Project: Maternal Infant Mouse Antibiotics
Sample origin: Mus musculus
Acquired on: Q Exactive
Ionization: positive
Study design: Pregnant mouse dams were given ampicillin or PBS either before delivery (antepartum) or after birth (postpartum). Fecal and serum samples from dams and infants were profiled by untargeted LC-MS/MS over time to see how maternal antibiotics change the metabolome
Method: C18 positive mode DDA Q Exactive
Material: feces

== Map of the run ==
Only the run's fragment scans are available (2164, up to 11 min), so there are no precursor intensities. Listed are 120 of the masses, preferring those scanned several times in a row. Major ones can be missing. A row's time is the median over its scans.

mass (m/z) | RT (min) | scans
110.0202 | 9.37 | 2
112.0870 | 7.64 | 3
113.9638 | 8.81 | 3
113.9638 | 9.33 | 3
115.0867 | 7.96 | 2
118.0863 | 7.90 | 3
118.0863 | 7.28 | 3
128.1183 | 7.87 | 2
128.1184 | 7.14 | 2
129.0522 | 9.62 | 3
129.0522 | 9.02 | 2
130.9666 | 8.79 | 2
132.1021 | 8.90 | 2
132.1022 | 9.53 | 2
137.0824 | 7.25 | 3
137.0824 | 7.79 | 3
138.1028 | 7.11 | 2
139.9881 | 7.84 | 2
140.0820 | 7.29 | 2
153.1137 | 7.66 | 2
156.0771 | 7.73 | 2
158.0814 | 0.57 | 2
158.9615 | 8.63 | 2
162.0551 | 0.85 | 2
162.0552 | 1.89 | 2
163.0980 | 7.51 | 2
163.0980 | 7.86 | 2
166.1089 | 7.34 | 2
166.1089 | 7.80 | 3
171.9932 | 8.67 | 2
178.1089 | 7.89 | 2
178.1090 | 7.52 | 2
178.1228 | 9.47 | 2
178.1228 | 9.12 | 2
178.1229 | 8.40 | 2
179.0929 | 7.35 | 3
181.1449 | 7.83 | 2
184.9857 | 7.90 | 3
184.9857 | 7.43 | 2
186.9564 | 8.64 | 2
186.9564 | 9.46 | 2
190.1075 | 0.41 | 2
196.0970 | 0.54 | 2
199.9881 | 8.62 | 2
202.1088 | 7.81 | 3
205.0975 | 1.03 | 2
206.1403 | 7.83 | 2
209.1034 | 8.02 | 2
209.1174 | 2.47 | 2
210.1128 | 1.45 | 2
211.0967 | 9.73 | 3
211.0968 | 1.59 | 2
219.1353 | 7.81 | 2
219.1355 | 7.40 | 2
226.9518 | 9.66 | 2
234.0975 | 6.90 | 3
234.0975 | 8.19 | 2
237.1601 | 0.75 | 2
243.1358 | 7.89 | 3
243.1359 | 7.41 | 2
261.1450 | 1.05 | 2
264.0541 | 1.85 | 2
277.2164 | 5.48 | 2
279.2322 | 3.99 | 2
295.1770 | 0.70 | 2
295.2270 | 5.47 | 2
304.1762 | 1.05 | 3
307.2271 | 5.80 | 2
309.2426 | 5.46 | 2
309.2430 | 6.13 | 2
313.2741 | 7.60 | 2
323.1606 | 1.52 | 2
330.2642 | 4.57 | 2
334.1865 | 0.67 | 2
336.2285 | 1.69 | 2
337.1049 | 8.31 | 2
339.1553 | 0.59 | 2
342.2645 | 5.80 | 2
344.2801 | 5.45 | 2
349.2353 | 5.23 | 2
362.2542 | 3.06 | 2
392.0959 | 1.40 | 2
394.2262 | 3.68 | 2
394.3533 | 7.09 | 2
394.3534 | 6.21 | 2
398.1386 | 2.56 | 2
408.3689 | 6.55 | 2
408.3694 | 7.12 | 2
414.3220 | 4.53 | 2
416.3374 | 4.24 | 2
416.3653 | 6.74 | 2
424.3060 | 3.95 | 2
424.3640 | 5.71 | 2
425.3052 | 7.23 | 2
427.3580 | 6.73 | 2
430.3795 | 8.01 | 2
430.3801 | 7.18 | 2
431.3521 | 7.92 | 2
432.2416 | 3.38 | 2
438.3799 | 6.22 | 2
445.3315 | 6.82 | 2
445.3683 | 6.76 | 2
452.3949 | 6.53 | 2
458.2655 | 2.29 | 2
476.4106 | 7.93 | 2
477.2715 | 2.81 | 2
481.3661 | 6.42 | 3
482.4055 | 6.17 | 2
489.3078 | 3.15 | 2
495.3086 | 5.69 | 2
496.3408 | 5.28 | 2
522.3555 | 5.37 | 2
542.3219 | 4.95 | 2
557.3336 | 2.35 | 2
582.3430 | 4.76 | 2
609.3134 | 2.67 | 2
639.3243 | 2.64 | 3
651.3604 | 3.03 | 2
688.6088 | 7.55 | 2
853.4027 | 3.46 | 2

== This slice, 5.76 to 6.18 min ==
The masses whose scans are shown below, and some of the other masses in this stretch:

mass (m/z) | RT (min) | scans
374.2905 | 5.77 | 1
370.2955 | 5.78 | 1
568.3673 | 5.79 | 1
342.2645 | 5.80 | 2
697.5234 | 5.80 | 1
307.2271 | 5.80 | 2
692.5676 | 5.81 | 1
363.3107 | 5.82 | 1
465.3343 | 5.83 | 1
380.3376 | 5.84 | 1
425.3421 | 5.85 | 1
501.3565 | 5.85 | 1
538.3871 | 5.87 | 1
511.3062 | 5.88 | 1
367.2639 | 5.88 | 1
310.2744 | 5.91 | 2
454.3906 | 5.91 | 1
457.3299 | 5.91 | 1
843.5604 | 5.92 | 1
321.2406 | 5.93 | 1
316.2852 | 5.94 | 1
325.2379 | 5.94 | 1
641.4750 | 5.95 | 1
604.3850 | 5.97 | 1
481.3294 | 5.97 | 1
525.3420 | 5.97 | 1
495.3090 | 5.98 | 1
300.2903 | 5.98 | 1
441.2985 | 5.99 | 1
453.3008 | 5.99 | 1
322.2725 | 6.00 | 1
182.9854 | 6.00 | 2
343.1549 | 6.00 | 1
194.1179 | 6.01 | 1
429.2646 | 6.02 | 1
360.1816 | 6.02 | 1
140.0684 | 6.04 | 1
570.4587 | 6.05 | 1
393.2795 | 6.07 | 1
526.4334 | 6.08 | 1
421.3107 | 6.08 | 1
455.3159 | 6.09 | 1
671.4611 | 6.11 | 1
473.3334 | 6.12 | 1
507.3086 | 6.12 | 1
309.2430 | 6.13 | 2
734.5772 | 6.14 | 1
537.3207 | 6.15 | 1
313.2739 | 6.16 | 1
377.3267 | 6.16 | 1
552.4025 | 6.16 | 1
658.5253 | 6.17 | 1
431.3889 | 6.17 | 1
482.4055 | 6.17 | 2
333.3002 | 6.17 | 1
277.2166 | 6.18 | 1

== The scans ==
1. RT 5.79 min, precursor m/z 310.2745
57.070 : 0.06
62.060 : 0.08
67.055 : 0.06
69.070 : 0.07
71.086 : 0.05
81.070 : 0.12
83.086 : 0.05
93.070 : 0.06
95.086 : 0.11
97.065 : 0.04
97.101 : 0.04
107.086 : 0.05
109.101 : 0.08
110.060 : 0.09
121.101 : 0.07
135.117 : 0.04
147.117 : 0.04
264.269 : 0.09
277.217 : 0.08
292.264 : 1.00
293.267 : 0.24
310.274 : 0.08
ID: Composition C19H36NO2+; not identified further. Estimated probability 1.00.
Peak assignments:
57.070 = C4H9+
62.060 = C2H8NO+
67.055 = C5H7+
69.070 = C5H9+
71.086 = C5H11+
81.070 = C6H9+
83.086 = C6H11+
93.070 = C7H9+
95.086 = C7H11+
97.101 = C7H13+
107.086 = C8H11+
109.101 = C8H13+
110.060 = C6H8NO+
147.117 = C11H15+
264.269 = C18H34N+ (loss of CH2O2)
292.264 = C19H34NO+ (loss of H2O)
310.274 = C19H36NO2+ precursor

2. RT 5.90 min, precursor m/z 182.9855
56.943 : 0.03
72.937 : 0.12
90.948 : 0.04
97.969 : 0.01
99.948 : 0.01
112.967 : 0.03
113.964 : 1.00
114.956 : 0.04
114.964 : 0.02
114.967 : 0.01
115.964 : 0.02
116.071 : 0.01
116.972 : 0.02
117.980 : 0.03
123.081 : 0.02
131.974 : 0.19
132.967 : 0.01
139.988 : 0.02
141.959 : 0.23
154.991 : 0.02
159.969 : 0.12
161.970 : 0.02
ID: Reads as inorganic or metal-containing ion. Estimated probability 0.80.

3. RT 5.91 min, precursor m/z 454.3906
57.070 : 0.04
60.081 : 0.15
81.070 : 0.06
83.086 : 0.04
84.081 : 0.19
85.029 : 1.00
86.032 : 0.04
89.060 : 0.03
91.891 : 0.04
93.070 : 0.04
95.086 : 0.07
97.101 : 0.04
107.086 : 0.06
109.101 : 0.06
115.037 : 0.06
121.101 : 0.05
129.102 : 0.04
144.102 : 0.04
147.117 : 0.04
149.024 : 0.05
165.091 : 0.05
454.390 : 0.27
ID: Ion formula probably C27H52NO4+. Estimated probability 0.67.
Peak assignments:
57.070 = C4H9+
60.081 = C3H10N+
81.070 = C6H9+
84.081 = C5H10N+
85.029 = C4H5O2+
93.070 = C7H9+
95.086 = C7H11+
107.086 = C8H11+
109.101 = C8H13+
165.091 = C10H13O2+
454.390 = C27H52NO4+ precursor

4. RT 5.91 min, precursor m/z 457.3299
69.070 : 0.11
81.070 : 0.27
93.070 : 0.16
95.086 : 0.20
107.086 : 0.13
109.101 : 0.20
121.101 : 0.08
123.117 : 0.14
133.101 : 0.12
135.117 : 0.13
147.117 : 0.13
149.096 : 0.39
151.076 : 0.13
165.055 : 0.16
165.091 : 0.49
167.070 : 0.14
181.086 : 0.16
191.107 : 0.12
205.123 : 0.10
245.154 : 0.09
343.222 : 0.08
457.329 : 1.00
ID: Ion formula probably C29H45O4+. This scan alone may not settle the call. Estimated probability 0.83.
Chance of each structure for C29H44O4 [M+H]+:
CC(=CCCC(C)=CCCC1(C)CCc2c(C)c(O)c(C)c(C)c2O1)CCC=C(CO)CO: 11%
CC(=CCCC1(C)CCc2c(C)c(O)c(C)c(C)c2O1)CCC=C(C)CCCC(C)C(=O)O (in silico): 3%
not listed: 86%
Peak assignments:
69.070 = C5H9+
81.070 = C6H9+
93.070 = C7H9+
95.086 = C7H11+
107.086 = C8H11+
109.101 = C8H13+
123.117 = C9H15+
133.101 = C10H13+
135.117 = C10H15+
147.117 = C11H15+
149.096 = C10H13O+
151.076 = C9H11O2+
165.055 = C9H9O3+
165.091 = C10H13O2+
167.070 = C9H11O3+
181.086 = C10H13O3+
191.107 = C12H15O2+
205.123 = C13H17O2+
245.154 = C16H21O2+
457.329 = C29H45O4+ precursor

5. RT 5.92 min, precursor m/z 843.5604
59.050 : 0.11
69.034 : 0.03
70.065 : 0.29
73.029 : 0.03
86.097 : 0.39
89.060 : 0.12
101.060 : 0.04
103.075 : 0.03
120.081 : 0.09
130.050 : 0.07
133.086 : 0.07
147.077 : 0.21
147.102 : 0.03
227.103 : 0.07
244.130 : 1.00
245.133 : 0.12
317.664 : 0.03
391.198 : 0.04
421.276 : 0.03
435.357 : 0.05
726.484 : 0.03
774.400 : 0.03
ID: Ion formula probably C45H75N6O9+. Estimated probability 0.79.
Peak assignments:
59.050 = C3H7O+
70.065 = C4H8N+
86.097 = C5H12N+
120.081 = C8H10N+
130.050 = C5H8NO3+
147.077 = C5H11N2O3+
227.103 = C10H15N2O4+
244.130 = C10H18N3O4+

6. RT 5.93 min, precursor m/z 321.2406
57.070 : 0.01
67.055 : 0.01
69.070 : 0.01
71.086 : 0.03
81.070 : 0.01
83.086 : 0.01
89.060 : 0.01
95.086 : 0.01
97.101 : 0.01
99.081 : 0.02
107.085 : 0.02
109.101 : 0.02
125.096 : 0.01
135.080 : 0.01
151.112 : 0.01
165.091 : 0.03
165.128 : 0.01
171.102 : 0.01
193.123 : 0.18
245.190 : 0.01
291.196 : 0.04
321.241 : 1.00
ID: Ion formula probably C18H34NaO3+.

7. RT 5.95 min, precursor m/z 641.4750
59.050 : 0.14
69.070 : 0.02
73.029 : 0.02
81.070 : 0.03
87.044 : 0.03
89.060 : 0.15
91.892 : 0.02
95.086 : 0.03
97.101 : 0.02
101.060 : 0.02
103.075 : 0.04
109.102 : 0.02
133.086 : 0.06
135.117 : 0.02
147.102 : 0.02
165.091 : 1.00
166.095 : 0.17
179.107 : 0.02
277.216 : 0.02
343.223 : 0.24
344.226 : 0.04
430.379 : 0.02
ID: Ranked ion formulas (unconfirmed): C35H65N2O8+, score 0.18. Small ions: 165.091 C10H13O2+, 133.086 C6H13O3+, 89.060 C4H9O2+, 59.050 C3H7O+.

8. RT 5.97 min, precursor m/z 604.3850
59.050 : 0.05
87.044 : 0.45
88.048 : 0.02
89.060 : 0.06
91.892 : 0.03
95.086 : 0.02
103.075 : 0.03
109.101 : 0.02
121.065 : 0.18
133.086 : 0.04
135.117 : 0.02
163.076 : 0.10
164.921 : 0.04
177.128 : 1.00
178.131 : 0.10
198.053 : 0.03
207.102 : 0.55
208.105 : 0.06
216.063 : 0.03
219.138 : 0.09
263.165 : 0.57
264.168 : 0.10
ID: [M+NH4]+ of C34H50O8, probably Cc1cc(CCC(=O)OCCOCCOCCOC(=O)CCc2cc(C)c(O)c(C(C)(C)C)c2)cc(C(C)(C)C)c1O. Estimated probability 0.84.
Chance of each structure for C34H50O8 [M+NH4]+:
Cc1cc(CCC(=O)OCCOCCOCCOC(=O)CCc2cc(C)c(O)c(C(C)(C)C)c2)cc(C(C)(C)C)c1O: 84%
not listed: 16%
Peak assignments:
59.050 = C3H7O+
87.044 = C4H7O2+
121.065 = C8H9O+
163.076 = C10H11O2+
177.128 = C12H17O+ from *Cc1cc(C)c(O)c(C(C)(C)C)c1
207.102 = C12H15O3+
219.138 = C14H19O2+ from *C(=O)CCc1cc(C)c(O)c(C(C)(C)C)c1
263.165 = C16H23O3+ from *CCOC(=O)CCc1cc(C)c(O)c(C(C)(C)C)c1

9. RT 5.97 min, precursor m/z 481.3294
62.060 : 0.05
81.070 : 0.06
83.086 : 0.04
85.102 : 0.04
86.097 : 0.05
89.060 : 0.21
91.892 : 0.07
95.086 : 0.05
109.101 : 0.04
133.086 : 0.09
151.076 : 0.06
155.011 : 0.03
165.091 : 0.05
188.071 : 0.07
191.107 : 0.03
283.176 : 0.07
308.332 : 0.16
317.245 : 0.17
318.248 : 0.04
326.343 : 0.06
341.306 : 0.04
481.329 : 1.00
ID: Small ions: 165.091 C10H13O2+, 151.076 C9H11O2+, 133.086 C6H13O3+, 109.101 C8H13+, 95.086 C7H11+, 89.060 C4H9O2+, 86.097 C5H12N+, 85.102 C6H13+, 83.086 C6H11+, 81.070 C6H9+, 62.060 C2H8NO+.

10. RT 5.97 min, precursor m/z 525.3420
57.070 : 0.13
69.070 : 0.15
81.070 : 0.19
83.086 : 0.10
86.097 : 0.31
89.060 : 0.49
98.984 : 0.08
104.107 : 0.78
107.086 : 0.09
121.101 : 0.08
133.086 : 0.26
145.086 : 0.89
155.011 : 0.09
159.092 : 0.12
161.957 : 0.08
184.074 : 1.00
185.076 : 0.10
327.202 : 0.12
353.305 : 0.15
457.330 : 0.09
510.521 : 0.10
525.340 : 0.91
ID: Small ions: 159.092 C10H11N2+, 145.086 C7H13O3+, 133.086 C6H13O3+, 107.086 C8H11+, 104.107 C5H14NO+, 89.060 C4H9O2+, 86.097 C5H12N+, 83.086 C6H11+, 81.070 C6H9+, 69.070 C5H9+, 57.070 C4H9+.

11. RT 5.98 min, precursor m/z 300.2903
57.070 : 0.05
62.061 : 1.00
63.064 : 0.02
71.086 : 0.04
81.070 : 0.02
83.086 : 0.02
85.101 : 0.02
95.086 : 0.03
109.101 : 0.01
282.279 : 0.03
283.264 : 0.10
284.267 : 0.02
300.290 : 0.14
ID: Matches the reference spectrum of Palmitoylethanolamide. Formula C18H37NO2, ion [M+H]+, structure C(CCCCCCCCCCCCCC)C(=O)NCCO. Chain, branch and double-bond positions are not determined.
Peak assignments:
57.070 = C4H9+
62.061 = C2H8NO+
71.086 = C5H11+
81.070 = C6H9+
83.086 = C6H11+
85.101 = C6H13+
95.086 = C7H11+
109.101 = C8H13+
282.279 = C18H36NO+ (loss of H2O)
283.264 = C18H35O2+ (loss of NH3)
300.290 = C18H38NO2+ precursor

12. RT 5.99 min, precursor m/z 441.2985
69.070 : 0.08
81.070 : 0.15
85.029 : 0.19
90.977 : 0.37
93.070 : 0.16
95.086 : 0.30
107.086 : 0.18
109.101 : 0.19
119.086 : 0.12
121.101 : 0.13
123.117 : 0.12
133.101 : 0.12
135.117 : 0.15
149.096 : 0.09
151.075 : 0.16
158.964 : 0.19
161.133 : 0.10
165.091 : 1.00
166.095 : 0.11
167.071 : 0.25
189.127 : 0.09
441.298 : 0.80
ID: Ion formula probably C26H42NaO4+. Estimated probability 0.51.
Chance of each structure for C26H42O4 [M+Na]+:
11'-Carboxy-alpha-chromanol, Cc1c(C)c2c(c(C)c1O)CCC(C)(CCCC(C)CCCC(C)CCC(=O)O)O2: 29%
Cc1c(C)c2c(c(C)c1OCOCO)CCC(C)(C=CCC(C)CCCC(C)C)O2: 11%
not listed: 60%
Peak assignments:
69.070 = C5H9+
81.070 = C6H9+
85.029 = C4H5O2+
93.070 = C7H9+
95.086 = C7H11+
107.086 = C8H11+
109.101 = C8H13+
119.086 = C9H11+
123.117 = C9H15+
133.101 = C10H13+
135.117 = C10H15+
149.096 = C10H13O+
151.075 = C9H11O2+
161.133 = C12H17+
165.091 = C10H13O2+
167.071 = C9H11O3+
189.127 = C13H17O+
441.298 = C26H42NaO4+ precursor

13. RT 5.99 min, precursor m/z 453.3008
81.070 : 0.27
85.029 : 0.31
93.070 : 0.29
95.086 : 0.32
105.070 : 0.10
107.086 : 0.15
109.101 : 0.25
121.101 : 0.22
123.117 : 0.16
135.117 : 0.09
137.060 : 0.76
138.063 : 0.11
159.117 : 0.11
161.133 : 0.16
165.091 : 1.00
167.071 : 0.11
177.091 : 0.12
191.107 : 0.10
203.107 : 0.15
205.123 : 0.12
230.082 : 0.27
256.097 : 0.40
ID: Ion formula probably C29H41O4+. Estimated probability 0.52.
Chance of each structure for C29H40O4 [M+H]+:
dihydrocelastrol, Cc1c(O)c(O)cc2c1CC=C1C2(C)CCC2(C)C3CC(C)(C(=O)O)CCC3(C)CCC12C: 48%
not listed: 52%
Peak assignments:
81.070 = C6H9+
85.029 = C4H5O2+
93.070 = C7H9+
95.086 = C7H11+
105.070 = C8H9+
107.086 = C8H11+
109.101 = C8H13+
123.117 = C9H15+
135.117 = C10H15+
137.060 = C8H9O2+
159.117 = C12H15+
161.133 = C12H17+
165.091 = C10H13O2+
167.071 = C9H11O3+
177.091 = C11H13O2+
191.107 = C12H15O2+
203.107 = C13H15O2+
205.123 = C13H17O2+

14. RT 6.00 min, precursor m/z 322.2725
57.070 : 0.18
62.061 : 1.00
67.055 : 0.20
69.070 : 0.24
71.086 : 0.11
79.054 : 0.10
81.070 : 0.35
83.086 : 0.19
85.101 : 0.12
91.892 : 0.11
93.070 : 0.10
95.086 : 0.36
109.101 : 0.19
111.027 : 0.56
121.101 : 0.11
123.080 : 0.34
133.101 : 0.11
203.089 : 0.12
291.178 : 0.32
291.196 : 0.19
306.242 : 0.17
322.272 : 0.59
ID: Appears at about the same time as scan 11, and together they fit one molecule, C18H37NO2, as [M+H]+ there and [M+Na]+ here. Tentatively Palmitoylethanolamide, CCCCCCCCCCCCCCCC(=O)NCCO or a related isomer (C18H37NO2, [M+Na]+). Another ion of the same compound would help confirm this. Estimated probability 0.68.
Peak assignments:
57.070 = C4H9+
62.061 = C2H8NO+
67.055 = C5H7+
69.070 = C5H9+
71.086 = C5H11+
79.054 = C6H7+
81.070 = C6H9+
83.086 = C6H11+
85.101 = C6H13+
93.070 = C7H9+
95.086 = C7H11+
109.101 = C8H13+
123.080 = C8H11O+
133.101 = C10H13+
322.272 = C18H37NNaO2+ precursor

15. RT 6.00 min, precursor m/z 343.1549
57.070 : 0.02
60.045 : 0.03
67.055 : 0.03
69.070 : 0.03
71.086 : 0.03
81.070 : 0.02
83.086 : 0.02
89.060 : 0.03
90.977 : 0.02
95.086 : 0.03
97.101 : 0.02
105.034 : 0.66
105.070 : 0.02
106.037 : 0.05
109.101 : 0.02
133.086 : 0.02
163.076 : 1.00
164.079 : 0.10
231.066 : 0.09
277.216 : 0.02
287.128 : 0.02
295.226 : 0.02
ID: [M+H]+ of C20H22O5; best candidate, uncertain: Di(propylene glycol) dibenzoate, CC(COCC(C)OC(=O)c1ccccc1)OC(=O)c1ccccc1. Estimated probability 0.59.
Chance of each structure for C20H22O5 [M+H]+:
Di(propylene glycol) dibenzoate, CC(COCC(C)OC(=O)c1ccccc1)OC(=O)c1ccccc1: 59%
2-(2-benzoyloxypropoxy)propyl benzoate, CC(COC(=O)c1ccccc1)OCC(C)OC(=O)c1ccccc1: 11%
3-(3-benzoyloxypropoxy)propyl benzoate, O=C(OCCCOCCCOC(=O)c1ccccc1)c1ccccc1: 10%
2-(1-benzoyloxypropan-2-yloxy)propyl benzoate, CC(COC(=O)c1ccccc1)OC(C)COC(=O)c1ccccc1: 9%
not listed: 11%
Peak assignments:
105.034 = C7H5O+
163.076 = C10H11O2+
231.066 = C13H11O4+

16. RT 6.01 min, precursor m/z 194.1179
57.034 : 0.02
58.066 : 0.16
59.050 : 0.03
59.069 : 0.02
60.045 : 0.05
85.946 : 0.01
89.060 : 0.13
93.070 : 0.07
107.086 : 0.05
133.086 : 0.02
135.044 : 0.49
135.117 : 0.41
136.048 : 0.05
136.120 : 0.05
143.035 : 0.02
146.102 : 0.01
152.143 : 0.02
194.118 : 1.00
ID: Ion formula probably C11H16NO2+. Estimated probability 0.80.
Peak assignments:
58.066 = C3H8N+
59.050 = C3H7O+
60.045 = C2H6NO+
93.070 = C7H9+
107.086 = C8H11+ (loss of C3H5NO2)
135.044 = C8H7O2+ (loss of C3H9N)
135.117 = C10H15+ (loss of CHNO2)
194.118 = C11H16NO2+ precursor

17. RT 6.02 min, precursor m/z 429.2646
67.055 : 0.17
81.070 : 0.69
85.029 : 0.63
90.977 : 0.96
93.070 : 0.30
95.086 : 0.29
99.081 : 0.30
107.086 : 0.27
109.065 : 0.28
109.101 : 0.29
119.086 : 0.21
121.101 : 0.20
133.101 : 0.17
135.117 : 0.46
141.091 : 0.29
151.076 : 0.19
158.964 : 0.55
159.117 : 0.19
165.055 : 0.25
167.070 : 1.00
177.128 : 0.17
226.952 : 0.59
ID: Small ions: 167.070 C9H11O3+, 159.117 C12H15+, 151.076 C9H11O2+, 141.091 C8H13O2+, 135.117 C10H15+, 133.101 C10H13+, 119.086 C9H11+, 109.101 C8H13+, 109.065 C7H9O+, 107.086 C8H11+, 99.081 C6H11O+, 95.086 C7H11+, 93.070 C7H9+, 85.029 C4H5O2+, 81.070 C6H9+, 67.055 C5H7+.

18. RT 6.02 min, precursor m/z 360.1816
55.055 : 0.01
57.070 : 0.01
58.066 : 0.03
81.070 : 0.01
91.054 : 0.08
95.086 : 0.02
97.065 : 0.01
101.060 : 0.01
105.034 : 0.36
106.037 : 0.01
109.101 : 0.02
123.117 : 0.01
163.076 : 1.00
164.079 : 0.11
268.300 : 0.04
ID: [M+NH4]+ of C20H22O5; best candidate, uncertain: Di(propylene glycol) dibenzoate, CC(COCC(C)OC(=O)c1ccccc1)OC(=O)c1ccccc1. Estimated probability 0.62. Class: Benzene and substituted derivatives.
Chance of each structure for C20H22O5 [M+NH4]+:
Di(propylene glycol) dibenzoate, CC(COCC(C)OC(=O)c1ccccc1)OC(=O)c1ccccc1: 62%
2-(2-benzoyloxypropoxy)propyl benzoate, CC(COC(=O)c1ccccc1)OCC(C)OC(=O)c1ccccc1: 14%
2-(1-benzoyloxypropan-2-yloxy)propyl benzoate, CC(COC(=O)c1ccccc1)OC(C)COC(=O)c1ccccc1: 6%
3-(3-benzoyloxypropoxy)propyl benzoate, O=C(OCCCOCCCOC(=O)c1ccccc1)c1ccccc1: 4%
not listed: 14%
Peak assignments:
91.054 = C7H7+
105.034 = C7H5O+
163.076 = C10H11O2+

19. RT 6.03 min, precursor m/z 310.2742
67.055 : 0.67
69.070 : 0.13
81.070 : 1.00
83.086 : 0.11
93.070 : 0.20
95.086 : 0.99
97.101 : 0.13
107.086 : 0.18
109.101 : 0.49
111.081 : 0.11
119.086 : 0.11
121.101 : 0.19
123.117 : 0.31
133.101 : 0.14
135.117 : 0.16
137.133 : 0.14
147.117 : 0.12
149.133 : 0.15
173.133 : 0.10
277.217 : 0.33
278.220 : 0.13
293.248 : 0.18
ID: A weak lead: FA 18:3 methyl ester, C19H32O2, [M+NH4]+. Estimated probability 0.56.
Peak assignments:
67.055 = C5H7+
69.070 = C5H9+
81.070 = C6H9+
83.086 = C6H11+
93.070 = C7H9+
95.086 = C7H11+
97.101 = C7H13+
107.086 = C8H11+
109.101 = C8H13+
111.081 = C7H11O+
119.086 = C9H11+
123.117 = C9H15+
133.101 = C10H13+
135.117 = C10H15+
137.133 = C10H17+
147.117 = C11H15+
149.133 = C11H17+
293.248 = C19H33O2+ (loss of NH3)

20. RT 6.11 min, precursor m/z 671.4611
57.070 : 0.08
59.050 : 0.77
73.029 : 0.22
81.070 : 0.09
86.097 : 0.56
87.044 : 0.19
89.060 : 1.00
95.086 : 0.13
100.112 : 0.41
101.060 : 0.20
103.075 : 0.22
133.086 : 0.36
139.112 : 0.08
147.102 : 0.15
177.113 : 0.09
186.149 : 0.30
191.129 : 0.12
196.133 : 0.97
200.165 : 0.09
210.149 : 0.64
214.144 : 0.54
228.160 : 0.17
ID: Ranked ion formulas (unconfirmed): C32H68N2O10P+, score 0.19; C34H63N4O9+, score 0.13. Small ions: 147.102 C7H15O3+, 139.112 C9H15O+, 133.086 C6H13O3+, 103.075 C5H11O2+, 101.060 C5H9O2+, 100.112 C6H14N+, 95.086 C7H11+, 89.060 C4H9O2+, 87.044 C4H7O2+, 86.097 C5H12N+, 81.070 C6H9+, 73.029 C3H5O2+, 59.050 C3H7O+, 57.070 C4H9+.

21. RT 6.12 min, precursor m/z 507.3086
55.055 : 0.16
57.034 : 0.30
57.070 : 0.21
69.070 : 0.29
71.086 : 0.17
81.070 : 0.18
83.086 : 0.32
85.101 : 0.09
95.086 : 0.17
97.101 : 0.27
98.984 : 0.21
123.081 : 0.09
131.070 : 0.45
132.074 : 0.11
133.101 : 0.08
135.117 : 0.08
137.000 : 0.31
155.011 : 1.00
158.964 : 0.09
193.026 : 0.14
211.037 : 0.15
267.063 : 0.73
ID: Composition C30H44NaO5+; not identified further. Another ion of the same compound would help confirm this. Estimated probability 0.90.
Peak assignments:
55.055 = C4H7+
57.034 = C3H5O+
57.070 = C4H9+
69.070 = C5H9+
71.086 = C5H11+
81.070 = C6H9+
83.086 = C6H11+
85.101 = C6H13+
95.086 = C7H11+
97.101 = C7H13+
123.081 = C8H11O+
131.070 = C6H11O3+
133.101 = C10H13+
135.117 = C10H15+
193.026 = C11H6NaO2+
211.037 = C11H8NaO3+
267.063 = C14H12NaO4+

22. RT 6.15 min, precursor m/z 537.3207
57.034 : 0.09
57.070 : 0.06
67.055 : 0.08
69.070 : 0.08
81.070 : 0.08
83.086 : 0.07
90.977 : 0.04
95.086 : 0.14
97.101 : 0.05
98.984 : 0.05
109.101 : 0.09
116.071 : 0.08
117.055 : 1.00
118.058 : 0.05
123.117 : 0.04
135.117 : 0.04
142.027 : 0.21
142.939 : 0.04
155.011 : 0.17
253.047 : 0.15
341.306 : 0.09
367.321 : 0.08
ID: Ion formula probably C26H50O9P+. Another ion of the same compound would help confirm this. Estimated probability 0.55.
Peak assignments:
57.034 = C3H5O+
57.070 = C4H9+
67.055 = C5H7+
69.070 = C5H9+
81.070 = C6H9+
83.086 = C6H11+
95.086 = C7H11+
97.101 = C7H13+
98.984 = H4O4P+
109.101 = C8H13+
117.055 = C5H9O3+
123.117 = C9H15+
142.027 = C6H6O4+•
155.011 = C3H8O5P+
253.047 = C8H14O7P+
341.306 = C21H41O3+
367.321 = C23H43O3+

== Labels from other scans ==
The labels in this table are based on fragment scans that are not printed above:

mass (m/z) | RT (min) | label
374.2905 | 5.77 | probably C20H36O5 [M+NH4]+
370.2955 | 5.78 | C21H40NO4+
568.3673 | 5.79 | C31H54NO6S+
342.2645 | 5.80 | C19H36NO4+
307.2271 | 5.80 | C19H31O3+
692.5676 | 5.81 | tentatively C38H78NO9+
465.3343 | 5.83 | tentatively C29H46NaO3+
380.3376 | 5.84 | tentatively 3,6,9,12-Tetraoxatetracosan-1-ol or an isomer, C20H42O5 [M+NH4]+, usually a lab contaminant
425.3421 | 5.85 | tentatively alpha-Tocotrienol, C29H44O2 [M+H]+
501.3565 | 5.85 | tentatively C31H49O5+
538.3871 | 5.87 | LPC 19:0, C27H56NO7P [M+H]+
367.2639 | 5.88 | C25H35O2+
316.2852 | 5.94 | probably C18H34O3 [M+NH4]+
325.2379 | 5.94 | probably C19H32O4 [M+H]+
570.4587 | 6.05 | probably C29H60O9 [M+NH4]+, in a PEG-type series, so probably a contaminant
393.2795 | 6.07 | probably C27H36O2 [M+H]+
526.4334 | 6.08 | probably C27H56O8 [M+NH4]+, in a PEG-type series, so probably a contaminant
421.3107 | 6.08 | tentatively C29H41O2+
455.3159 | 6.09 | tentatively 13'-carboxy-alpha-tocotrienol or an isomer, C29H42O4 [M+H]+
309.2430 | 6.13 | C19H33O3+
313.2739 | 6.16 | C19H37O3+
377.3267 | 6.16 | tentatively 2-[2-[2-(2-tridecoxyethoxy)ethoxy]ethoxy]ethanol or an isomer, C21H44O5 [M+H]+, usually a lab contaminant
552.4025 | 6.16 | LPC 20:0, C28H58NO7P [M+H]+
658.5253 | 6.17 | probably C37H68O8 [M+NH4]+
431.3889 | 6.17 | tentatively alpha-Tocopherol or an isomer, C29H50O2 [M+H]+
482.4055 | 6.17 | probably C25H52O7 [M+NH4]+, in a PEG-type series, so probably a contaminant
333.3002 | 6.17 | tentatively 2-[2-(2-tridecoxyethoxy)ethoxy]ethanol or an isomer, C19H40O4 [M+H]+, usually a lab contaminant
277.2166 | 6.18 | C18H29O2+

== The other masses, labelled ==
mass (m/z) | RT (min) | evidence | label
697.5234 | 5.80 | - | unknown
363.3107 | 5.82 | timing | probably [M+H]+ of the molecule that gives 380.3376 (tentatively 3,6,9,12-Tetraoxatetracosan-1-ol or an isomer), usually a lab contaminant
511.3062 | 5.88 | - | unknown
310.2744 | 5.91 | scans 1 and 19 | tentatively FA 18:3 methyl ester, C19H32O2 [M+NH4]+
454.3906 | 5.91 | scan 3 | tentatively C27H52NO4+
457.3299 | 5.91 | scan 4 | tentatively C29H45O4+
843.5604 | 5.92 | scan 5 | tentatively C45H75N6O9+
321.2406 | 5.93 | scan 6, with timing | probably [M+Na]+ of the molecule that gives 316.2852 (C18H34O3)
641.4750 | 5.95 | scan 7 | unknown
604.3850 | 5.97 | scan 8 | likely Cc1cc(CCC(=O)OCCOCCOCCOC(=O)CCc2cc(C)c(O)c(C(C)(C)C)c2)cc(C(C)(C)C)c1O, C34H50O8 [M+NH4]+, usually a lab contaminant
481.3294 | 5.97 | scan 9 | unknown
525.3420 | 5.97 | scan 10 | unknown
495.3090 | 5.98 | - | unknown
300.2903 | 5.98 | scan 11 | putatively Palmitoylethanolamide or an isomer, C18H37NO2 [M+H]+
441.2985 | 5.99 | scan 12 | tentatively C26H42NaO4+
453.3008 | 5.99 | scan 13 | tentatively C29H41O4+
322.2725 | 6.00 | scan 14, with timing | probably [M+Na]+ of the molecule that gives 300.2903 (putatively Palmitoylethanolamide or an isomer)
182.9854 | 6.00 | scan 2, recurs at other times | probably an inorganic or metal-containing ion (perhaps background, or a peak's tail)
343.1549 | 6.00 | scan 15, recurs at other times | tentatively Di(propylene glycol) dibenzoate, C20H22O5 [M+H]+, usually a lab contaminant (perhaps background, or a peak's tail)
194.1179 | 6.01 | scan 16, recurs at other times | tentatively C11H16NO2+ (perhaps background, or a peak's tail)
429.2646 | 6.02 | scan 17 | unknown
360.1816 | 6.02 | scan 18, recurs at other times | tentatively Di(propylene glycol) dibenzoate, C20H22O5 [M+NH4]+, usually a lab contaminant (perhaps background, or a peak's tail)
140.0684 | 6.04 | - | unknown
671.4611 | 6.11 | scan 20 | unknown
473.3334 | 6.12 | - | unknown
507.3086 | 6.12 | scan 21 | probably C30H44NaO5+
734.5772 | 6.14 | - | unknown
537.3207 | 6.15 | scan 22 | tentatively C26H50O9P+

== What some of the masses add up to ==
- At 5.84 min, 2 masses probably come from one molecule, tentatively 3,6,9,12-Tetraoxatetracosan-1-ol or an isomer (C20H42O5), usually a lab contaminant: 380.3376 [M+NH4]+ and 363.3107 [M+H]+.
- At 5.94 min, 2 masses probably come from one molecule, C18H34O3: 316.2852 [M+NH4]+ and 321.2406 [M+Na]+.
- At 5.98 min, 2 masses probably come from one molecule, putatively Palmitoylethanolamide or an isomer (C18H37NO2): 300.2903 [M+H]+ and 322.2725 [M+Na]+.